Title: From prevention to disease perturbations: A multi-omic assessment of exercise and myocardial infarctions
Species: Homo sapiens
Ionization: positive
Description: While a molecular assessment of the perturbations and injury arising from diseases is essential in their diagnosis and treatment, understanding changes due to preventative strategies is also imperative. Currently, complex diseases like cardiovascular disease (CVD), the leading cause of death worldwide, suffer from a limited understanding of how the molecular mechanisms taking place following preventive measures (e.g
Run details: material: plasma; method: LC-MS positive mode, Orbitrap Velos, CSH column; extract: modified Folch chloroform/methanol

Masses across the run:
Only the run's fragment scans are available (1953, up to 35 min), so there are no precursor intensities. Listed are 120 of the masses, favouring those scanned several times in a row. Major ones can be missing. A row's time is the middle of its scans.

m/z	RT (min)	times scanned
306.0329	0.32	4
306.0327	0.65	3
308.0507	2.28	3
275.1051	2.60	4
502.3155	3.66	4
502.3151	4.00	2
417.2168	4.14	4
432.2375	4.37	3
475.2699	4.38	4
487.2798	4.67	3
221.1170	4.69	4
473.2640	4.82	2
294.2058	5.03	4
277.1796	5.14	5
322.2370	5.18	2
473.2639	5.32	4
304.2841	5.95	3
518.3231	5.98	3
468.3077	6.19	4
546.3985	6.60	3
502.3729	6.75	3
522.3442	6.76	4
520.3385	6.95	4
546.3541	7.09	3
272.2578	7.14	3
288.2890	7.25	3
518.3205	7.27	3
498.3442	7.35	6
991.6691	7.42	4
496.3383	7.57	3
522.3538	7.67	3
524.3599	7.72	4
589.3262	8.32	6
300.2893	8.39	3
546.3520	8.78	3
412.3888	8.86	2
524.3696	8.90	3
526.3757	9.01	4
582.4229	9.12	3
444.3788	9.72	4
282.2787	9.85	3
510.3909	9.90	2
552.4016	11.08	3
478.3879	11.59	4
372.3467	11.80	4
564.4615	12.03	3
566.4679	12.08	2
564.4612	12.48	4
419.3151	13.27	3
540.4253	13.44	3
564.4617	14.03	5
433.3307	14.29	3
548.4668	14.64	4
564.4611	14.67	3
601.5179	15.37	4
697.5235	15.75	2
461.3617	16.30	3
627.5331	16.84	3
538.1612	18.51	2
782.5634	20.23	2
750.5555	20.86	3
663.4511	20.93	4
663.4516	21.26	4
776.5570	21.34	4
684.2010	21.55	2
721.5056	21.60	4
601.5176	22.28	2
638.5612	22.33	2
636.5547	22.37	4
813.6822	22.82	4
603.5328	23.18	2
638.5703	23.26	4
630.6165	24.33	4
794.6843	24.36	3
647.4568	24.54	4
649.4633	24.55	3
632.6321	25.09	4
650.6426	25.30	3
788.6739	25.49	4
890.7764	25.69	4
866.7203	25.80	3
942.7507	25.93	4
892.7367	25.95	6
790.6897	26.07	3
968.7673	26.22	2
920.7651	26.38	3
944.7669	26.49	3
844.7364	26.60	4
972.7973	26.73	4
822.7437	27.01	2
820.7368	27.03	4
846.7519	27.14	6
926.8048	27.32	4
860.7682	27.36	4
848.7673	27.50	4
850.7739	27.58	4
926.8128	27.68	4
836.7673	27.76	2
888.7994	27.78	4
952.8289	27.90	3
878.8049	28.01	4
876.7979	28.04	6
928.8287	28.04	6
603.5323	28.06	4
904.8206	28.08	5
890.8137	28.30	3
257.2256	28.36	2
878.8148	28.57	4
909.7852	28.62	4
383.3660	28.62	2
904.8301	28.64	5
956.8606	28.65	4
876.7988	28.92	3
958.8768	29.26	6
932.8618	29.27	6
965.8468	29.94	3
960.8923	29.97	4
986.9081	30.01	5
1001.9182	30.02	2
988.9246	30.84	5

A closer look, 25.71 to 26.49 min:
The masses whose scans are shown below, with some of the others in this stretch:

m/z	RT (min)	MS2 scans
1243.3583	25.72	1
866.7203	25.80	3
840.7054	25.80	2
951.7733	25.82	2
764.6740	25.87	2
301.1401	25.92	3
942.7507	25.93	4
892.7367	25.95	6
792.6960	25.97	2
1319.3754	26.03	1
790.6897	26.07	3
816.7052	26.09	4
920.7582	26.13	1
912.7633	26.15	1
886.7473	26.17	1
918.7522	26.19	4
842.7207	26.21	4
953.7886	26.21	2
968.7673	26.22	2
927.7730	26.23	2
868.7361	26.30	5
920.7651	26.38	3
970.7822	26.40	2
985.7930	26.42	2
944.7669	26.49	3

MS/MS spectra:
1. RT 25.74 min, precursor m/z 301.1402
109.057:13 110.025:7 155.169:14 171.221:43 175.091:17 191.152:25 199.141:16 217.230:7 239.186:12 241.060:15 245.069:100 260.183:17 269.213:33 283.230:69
Ion formula probably C16H22NaO4+. This scan alone may not settle the call.

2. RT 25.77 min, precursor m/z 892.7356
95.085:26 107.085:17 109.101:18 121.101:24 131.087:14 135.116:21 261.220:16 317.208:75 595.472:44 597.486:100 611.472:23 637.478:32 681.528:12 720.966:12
Lipid: TG 54:8 (C57H94O6, [M+NH4]+).
Annotated peaks:
- 95.085 C7H11+
- 107.085 C8H11+
- 109.101 C8H13+
- 121.101 C9H13+
- 135.116 C10H15+
- 261.220 C18H29O+
- 595.472 C39H63O4+
- 597.486 C39H65O4+

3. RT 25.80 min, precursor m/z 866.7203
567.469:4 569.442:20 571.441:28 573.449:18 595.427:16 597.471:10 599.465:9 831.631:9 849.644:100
Ion formula C55H96NO6+; adduct and structure open. This scan alone may not settle the call. Some main peaks are unassigned, so the spectrum may be mixed.

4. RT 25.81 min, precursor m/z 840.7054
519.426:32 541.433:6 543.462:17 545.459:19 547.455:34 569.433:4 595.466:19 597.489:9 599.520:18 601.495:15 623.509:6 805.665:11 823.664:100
Ion formula probably C53H94NO6+.

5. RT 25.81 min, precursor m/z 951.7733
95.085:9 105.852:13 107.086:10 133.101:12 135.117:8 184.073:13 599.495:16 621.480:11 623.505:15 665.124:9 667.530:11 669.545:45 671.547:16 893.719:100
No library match. No formula scored well. Small ions: 135.117 C10H15+, 133.101 C10H13+, 107.086 C8H11+, 95.085 C7H11+.

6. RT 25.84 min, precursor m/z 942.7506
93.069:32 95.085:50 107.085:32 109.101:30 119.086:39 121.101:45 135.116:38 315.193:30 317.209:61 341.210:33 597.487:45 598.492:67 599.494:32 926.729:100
triacylglycerol; TG 58:11; C61H96O6; [M+NH4]+.
Annotated peaks:
- 93.069 C7H9+
- 95.085 C7H11+
- 107.085 C8H11+
- 109.101 C8H13+
- 119.086 C9H11+
- 121.101 C9H13+
- 135.116 C10H15+
- 341.210 C22H29O3+
- 597.487 C39H65O4+

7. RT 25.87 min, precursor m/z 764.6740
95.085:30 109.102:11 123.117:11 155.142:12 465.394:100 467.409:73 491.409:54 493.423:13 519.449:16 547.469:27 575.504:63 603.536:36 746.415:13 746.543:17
triacylglycerol; TG 44:2; C47H86O6; [M+NH4]+. Sum composition; the individual chains are not resolved.
Annotated peaks:
- 95.085 C7H11+
- 109.102 C8H13+
- 123.117 C9H15+
- 155.142 C10H19O+
- 465.394 C29H53O4+
- 467.409 C29H55O4+
- 491.409 C31H55O4+
- 493.423 C31H57O4+
- 575.504 C37H67O4+
- 603.536 C39H71O4+

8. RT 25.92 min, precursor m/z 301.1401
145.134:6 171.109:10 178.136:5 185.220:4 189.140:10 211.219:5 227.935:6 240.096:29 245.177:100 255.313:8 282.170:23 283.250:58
Ion formula probably C16H22NaO4+. This scan alone may not settle the call.

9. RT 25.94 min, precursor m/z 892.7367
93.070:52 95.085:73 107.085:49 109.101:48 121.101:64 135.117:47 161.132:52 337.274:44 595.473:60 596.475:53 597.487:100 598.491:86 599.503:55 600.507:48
Lipid: TG 54:8 (C57H94O6, [M+NH4]+).
Annotated peaks:
- 93.070 C7H9+
- 95.085 C7H11+
- 107.085 C8H11+
- 109.101 C8H13+
- 121.101 C9H13+
- 135.117 C10H15+
- 161.132 C12H17+
- 337.274 C21H37O3+
- 595.473 C39H63O4+
- 597.487 C39H65O4+
- 599.503 C39H67O4+

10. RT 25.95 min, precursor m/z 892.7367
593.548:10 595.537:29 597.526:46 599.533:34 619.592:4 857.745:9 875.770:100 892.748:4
Ion formula probably C57H98NO6+.

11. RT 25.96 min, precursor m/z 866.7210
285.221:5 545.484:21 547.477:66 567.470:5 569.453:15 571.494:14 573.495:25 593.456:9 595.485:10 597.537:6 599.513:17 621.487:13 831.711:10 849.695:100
Ion formula C55H96NO6+; adduct and structure open. (p = 0.95). Class: Glycerolipids.
Annotated peaks:
- 285.221 C20H29O+
- 547.477 C38H61NO+•
- 569.453 C37H61O4+
- 571.494 C34H67O6+
- 593.456 C39H61O4+
- 621.487 C41H65O4+
- 849.695 C55H93O6+ (loss of NH3)

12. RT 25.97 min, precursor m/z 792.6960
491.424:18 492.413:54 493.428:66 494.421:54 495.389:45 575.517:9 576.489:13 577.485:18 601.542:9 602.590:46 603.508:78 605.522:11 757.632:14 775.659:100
Ion formula probably C49H92NO6+. What was isolated is the M+2 isotope of that ion.

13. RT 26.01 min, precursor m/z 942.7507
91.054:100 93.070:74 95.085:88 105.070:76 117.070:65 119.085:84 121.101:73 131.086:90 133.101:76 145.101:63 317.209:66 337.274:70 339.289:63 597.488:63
Lipid: TG 58:11 (C61H96O6, [M+NH4]+).
Annotated peaks:
- 91.054 C7H7+
- 93.070 C7H9+
- 95.085 C7H11+
- 105.070 C8H9+
- 117.070 C9H9+
- 119.085 C9H11+
- 121.101 C9H13+
- 131.086 C10H11+
- 133.101 C10H13+
- 145.101 C11H13+
- 337.274 C21H37O3+
- 339.289 C21H39O3+
- 597.488 C39H65O4+

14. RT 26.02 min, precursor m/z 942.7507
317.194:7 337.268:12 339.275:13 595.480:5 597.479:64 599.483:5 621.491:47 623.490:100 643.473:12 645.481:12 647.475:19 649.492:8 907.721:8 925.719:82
Ion formula C61H100NO6+; adduct and structure open. This scan alone may not settle the call.

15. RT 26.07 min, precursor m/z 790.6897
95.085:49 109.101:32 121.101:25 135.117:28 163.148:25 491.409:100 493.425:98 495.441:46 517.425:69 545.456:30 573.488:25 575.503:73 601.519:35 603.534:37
[M+NH4]+ of TG 46:3, C49H88O6 (rule-based lipid annotation). Sum composition; the individual chains are not resolved.
Annotated peaks:
- 95.085 C7H11+
- 109.101 C8H13+
- 121.101 C9H13+
- 135.117 C10H15+
- 163.148 C12H19+
- 491.409 C31H55O4+
- 493.425 C31H57O4+
- 495.441 C31H59O4+
- 517.425 C33H57O4+
- 545.456 C35H61O4+
- 573.488 C37H65O4+
- 575.503 C37H67O4+
- 601.519 C39H69O4+
- 603.534 C39H71O4+

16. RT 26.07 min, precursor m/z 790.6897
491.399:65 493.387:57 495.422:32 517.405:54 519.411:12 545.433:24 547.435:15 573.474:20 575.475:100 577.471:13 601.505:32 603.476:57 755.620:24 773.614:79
Ion formula probably C49H92NO6+. Some main peaks are unassigned, so the spectrum may be mixed.

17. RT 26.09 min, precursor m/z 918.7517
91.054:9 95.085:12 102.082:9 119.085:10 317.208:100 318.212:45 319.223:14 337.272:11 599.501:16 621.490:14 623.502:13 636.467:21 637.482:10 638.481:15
Ion formula C59H100NO6+; adduct and structure open.

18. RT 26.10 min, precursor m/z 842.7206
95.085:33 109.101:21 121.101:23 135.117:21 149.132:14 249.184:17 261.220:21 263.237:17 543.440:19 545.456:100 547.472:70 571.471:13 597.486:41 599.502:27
Level 3: TG 50:5 | C53H92O6 | [M+NH4]+. Sum composition; the individual chains are not resolved.
Annotated peaks:
- 95.085 C7H11+
- 109.101 C8H13+
- 121.101 C9H13+
- 135.117 C10H15+
- 149.132 C11H17+
- 249.184 C16H25O2+
- 261.220 C18H29O+
- 263.237 C18H31O+
- 543.440 C35H59O4+
- 545.456 C35H61O4+
- 547.472 C35H63O4+
- 571.471 C37H63O4+
- 597.486 C39H65O4+
- 599.502 C39H67O4+

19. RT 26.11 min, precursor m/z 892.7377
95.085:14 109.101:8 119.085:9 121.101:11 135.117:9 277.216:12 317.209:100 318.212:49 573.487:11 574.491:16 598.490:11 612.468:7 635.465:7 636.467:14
Ion formula C57H98NO6+; adduct and structure open.

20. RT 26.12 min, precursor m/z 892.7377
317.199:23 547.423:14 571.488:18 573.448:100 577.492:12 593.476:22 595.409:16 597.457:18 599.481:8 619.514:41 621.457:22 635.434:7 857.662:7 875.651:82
Ion formula probably C57H98NO6+.

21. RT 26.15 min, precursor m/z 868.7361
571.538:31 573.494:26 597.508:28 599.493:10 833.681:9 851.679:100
Ion formula C55H98NO6+; adduct and structure open. Some main peaks are unassigned, so the spectrum may be mixed.

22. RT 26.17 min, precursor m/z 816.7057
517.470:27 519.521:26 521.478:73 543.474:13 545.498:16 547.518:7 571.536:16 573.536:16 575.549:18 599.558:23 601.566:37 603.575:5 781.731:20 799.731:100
Ion formula probably C51H94NO6+.

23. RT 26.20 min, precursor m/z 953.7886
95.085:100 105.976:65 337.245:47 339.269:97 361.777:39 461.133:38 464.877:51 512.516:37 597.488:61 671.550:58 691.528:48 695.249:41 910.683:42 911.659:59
Ion formula probably C59H105N2O7+. Another ion of the same compound would help confirm this.

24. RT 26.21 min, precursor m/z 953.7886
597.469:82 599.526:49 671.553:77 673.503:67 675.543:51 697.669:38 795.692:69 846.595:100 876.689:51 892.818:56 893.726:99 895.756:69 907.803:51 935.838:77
Ion formula probably C59H105N2O7+. Another ion of the same compound would help confirm this.

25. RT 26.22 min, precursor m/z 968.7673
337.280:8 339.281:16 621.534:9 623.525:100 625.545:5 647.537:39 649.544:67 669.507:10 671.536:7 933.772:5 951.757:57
Ion formula probably C63H102NO6+. (p = 0.80). Class: Glycerolipids.
Annotated peaks:
- 623.525 C38H71O6+
- 647.537 C44H71O3+
- 649.544 C43H71NO3+•
- 669.507 C42H69O6+
- 671.536 C46H71O3+

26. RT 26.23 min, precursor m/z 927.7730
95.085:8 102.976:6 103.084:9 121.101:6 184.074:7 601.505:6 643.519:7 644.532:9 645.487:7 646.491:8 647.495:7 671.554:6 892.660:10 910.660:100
Ion formula probably C57H103N2O7+. Another ion of the same compound would help confirm this.

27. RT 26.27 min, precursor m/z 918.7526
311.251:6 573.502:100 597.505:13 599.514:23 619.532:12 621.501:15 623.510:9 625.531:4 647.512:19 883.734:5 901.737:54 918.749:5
Ion formula C59H100NO6+; adduct and structure open. (p = 0.95). Class: Glycerolipids.
Annotated peaks:
- 573.502 C41H65O+
- 597.505 C43H65O+
- 647.512 C39H69NO6+•
- 918.749 precursor

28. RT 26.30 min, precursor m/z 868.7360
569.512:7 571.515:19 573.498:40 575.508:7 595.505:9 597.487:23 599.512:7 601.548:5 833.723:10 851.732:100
Ion formula C55H98NO6+; adduct and structure open. (p = 1.00). Class: Glycerolipids.
Annotated peaks:
- 569.512 C35H69O5+
- 597.487 C39H65O4+
- 851.732 C55H97NO5+•

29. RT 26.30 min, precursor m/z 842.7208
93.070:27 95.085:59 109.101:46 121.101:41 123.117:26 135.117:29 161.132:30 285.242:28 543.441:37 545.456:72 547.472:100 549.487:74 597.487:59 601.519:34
[M+NH4]+ of TG 50:5, C53H92O6 (rule-based lipid annotation). Only the total of carbons and double bonds is known.
Annotated peaks:
- 93.070 C7H9+
- 95.085 C7H11+
- 109.101 C8H13+
- 121.101 C9H13+
- 123.117 C9H15+
- 135.117 C10H15+
- 161.132 C12H17+
- 285.242 C17H33O3+
- 543.441 C35H59O4+
- 545.456 C35H61O4+
- 547.472 C35H63O4+
- 549.487 C35H65O4+
- 597.487 C39H65O4+
- 601.519 C39H69O4+

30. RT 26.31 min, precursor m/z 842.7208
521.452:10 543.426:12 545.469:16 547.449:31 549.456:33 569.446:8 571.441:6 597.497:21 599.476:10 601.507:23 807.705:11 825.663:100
Ion formula C53H96NO6+; adduct and structure open. Some main peaks are unassigned, so the spectrum may be mixed.

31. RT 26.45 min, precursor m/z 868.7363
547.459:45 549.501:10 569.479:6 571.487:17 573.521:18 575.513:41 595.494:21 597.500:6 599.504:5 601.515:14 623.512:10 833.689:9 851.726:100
Ion formula C55H98NO6+; adduct and structure open. This scan alone may not settle the call.

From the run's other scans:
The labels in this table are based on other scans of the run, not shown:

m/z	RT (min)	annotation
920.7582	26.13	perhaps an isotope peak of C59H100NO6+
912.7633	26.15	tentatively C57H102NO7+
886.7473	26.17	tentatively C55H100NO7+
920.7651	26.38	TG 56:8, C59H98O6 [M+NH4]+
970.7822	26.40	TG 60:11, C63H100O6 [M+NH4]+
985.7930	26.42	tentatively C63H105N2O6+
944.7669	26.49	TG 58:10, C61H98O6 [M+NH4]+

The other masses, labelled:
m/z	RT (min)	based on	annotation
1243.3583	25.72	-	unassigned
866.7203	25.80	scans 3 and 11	probably C55H96NO6+ (the spectrum may be mixed)
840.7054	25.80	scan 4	tentatively C53H94NO6+
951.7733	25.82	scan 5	unassigned
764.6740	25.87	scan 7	TG 44:2, C47H86O6 [M+NH4]+
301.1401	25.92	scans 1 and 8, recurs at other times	tentatively C16H22NaO4+ (perhaps background, or a peak's tail)
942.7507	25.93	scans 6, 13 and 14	TG 58:11, C61H96O6 [M+NH4]+
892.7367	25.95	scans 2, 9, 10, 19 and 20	TG 54:8, C57H94O6 [M+NH4]+
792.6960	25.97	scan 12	perhaps an isotope peak of C49H92NO6+
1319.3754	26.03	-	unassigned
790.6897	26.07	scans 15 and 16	TG 46:3, C49H88O6 [M+NH4]+
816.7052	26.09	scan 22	tentatively C51H94NO6+
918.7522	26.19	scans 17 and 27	probably C59H100NO6+
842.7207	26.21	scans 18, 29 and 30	TG 50:5, C53H92O6 [M+NH4]+
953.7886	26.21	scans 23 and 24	tentatively C59H105N2O7+
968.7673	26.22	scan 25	tentatively C63H102NO6+
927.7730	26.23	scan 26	tentatively C57H103N2O7+
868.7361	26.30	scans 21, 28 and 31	probably C55H98NO6+ (the spectrum may be mixed)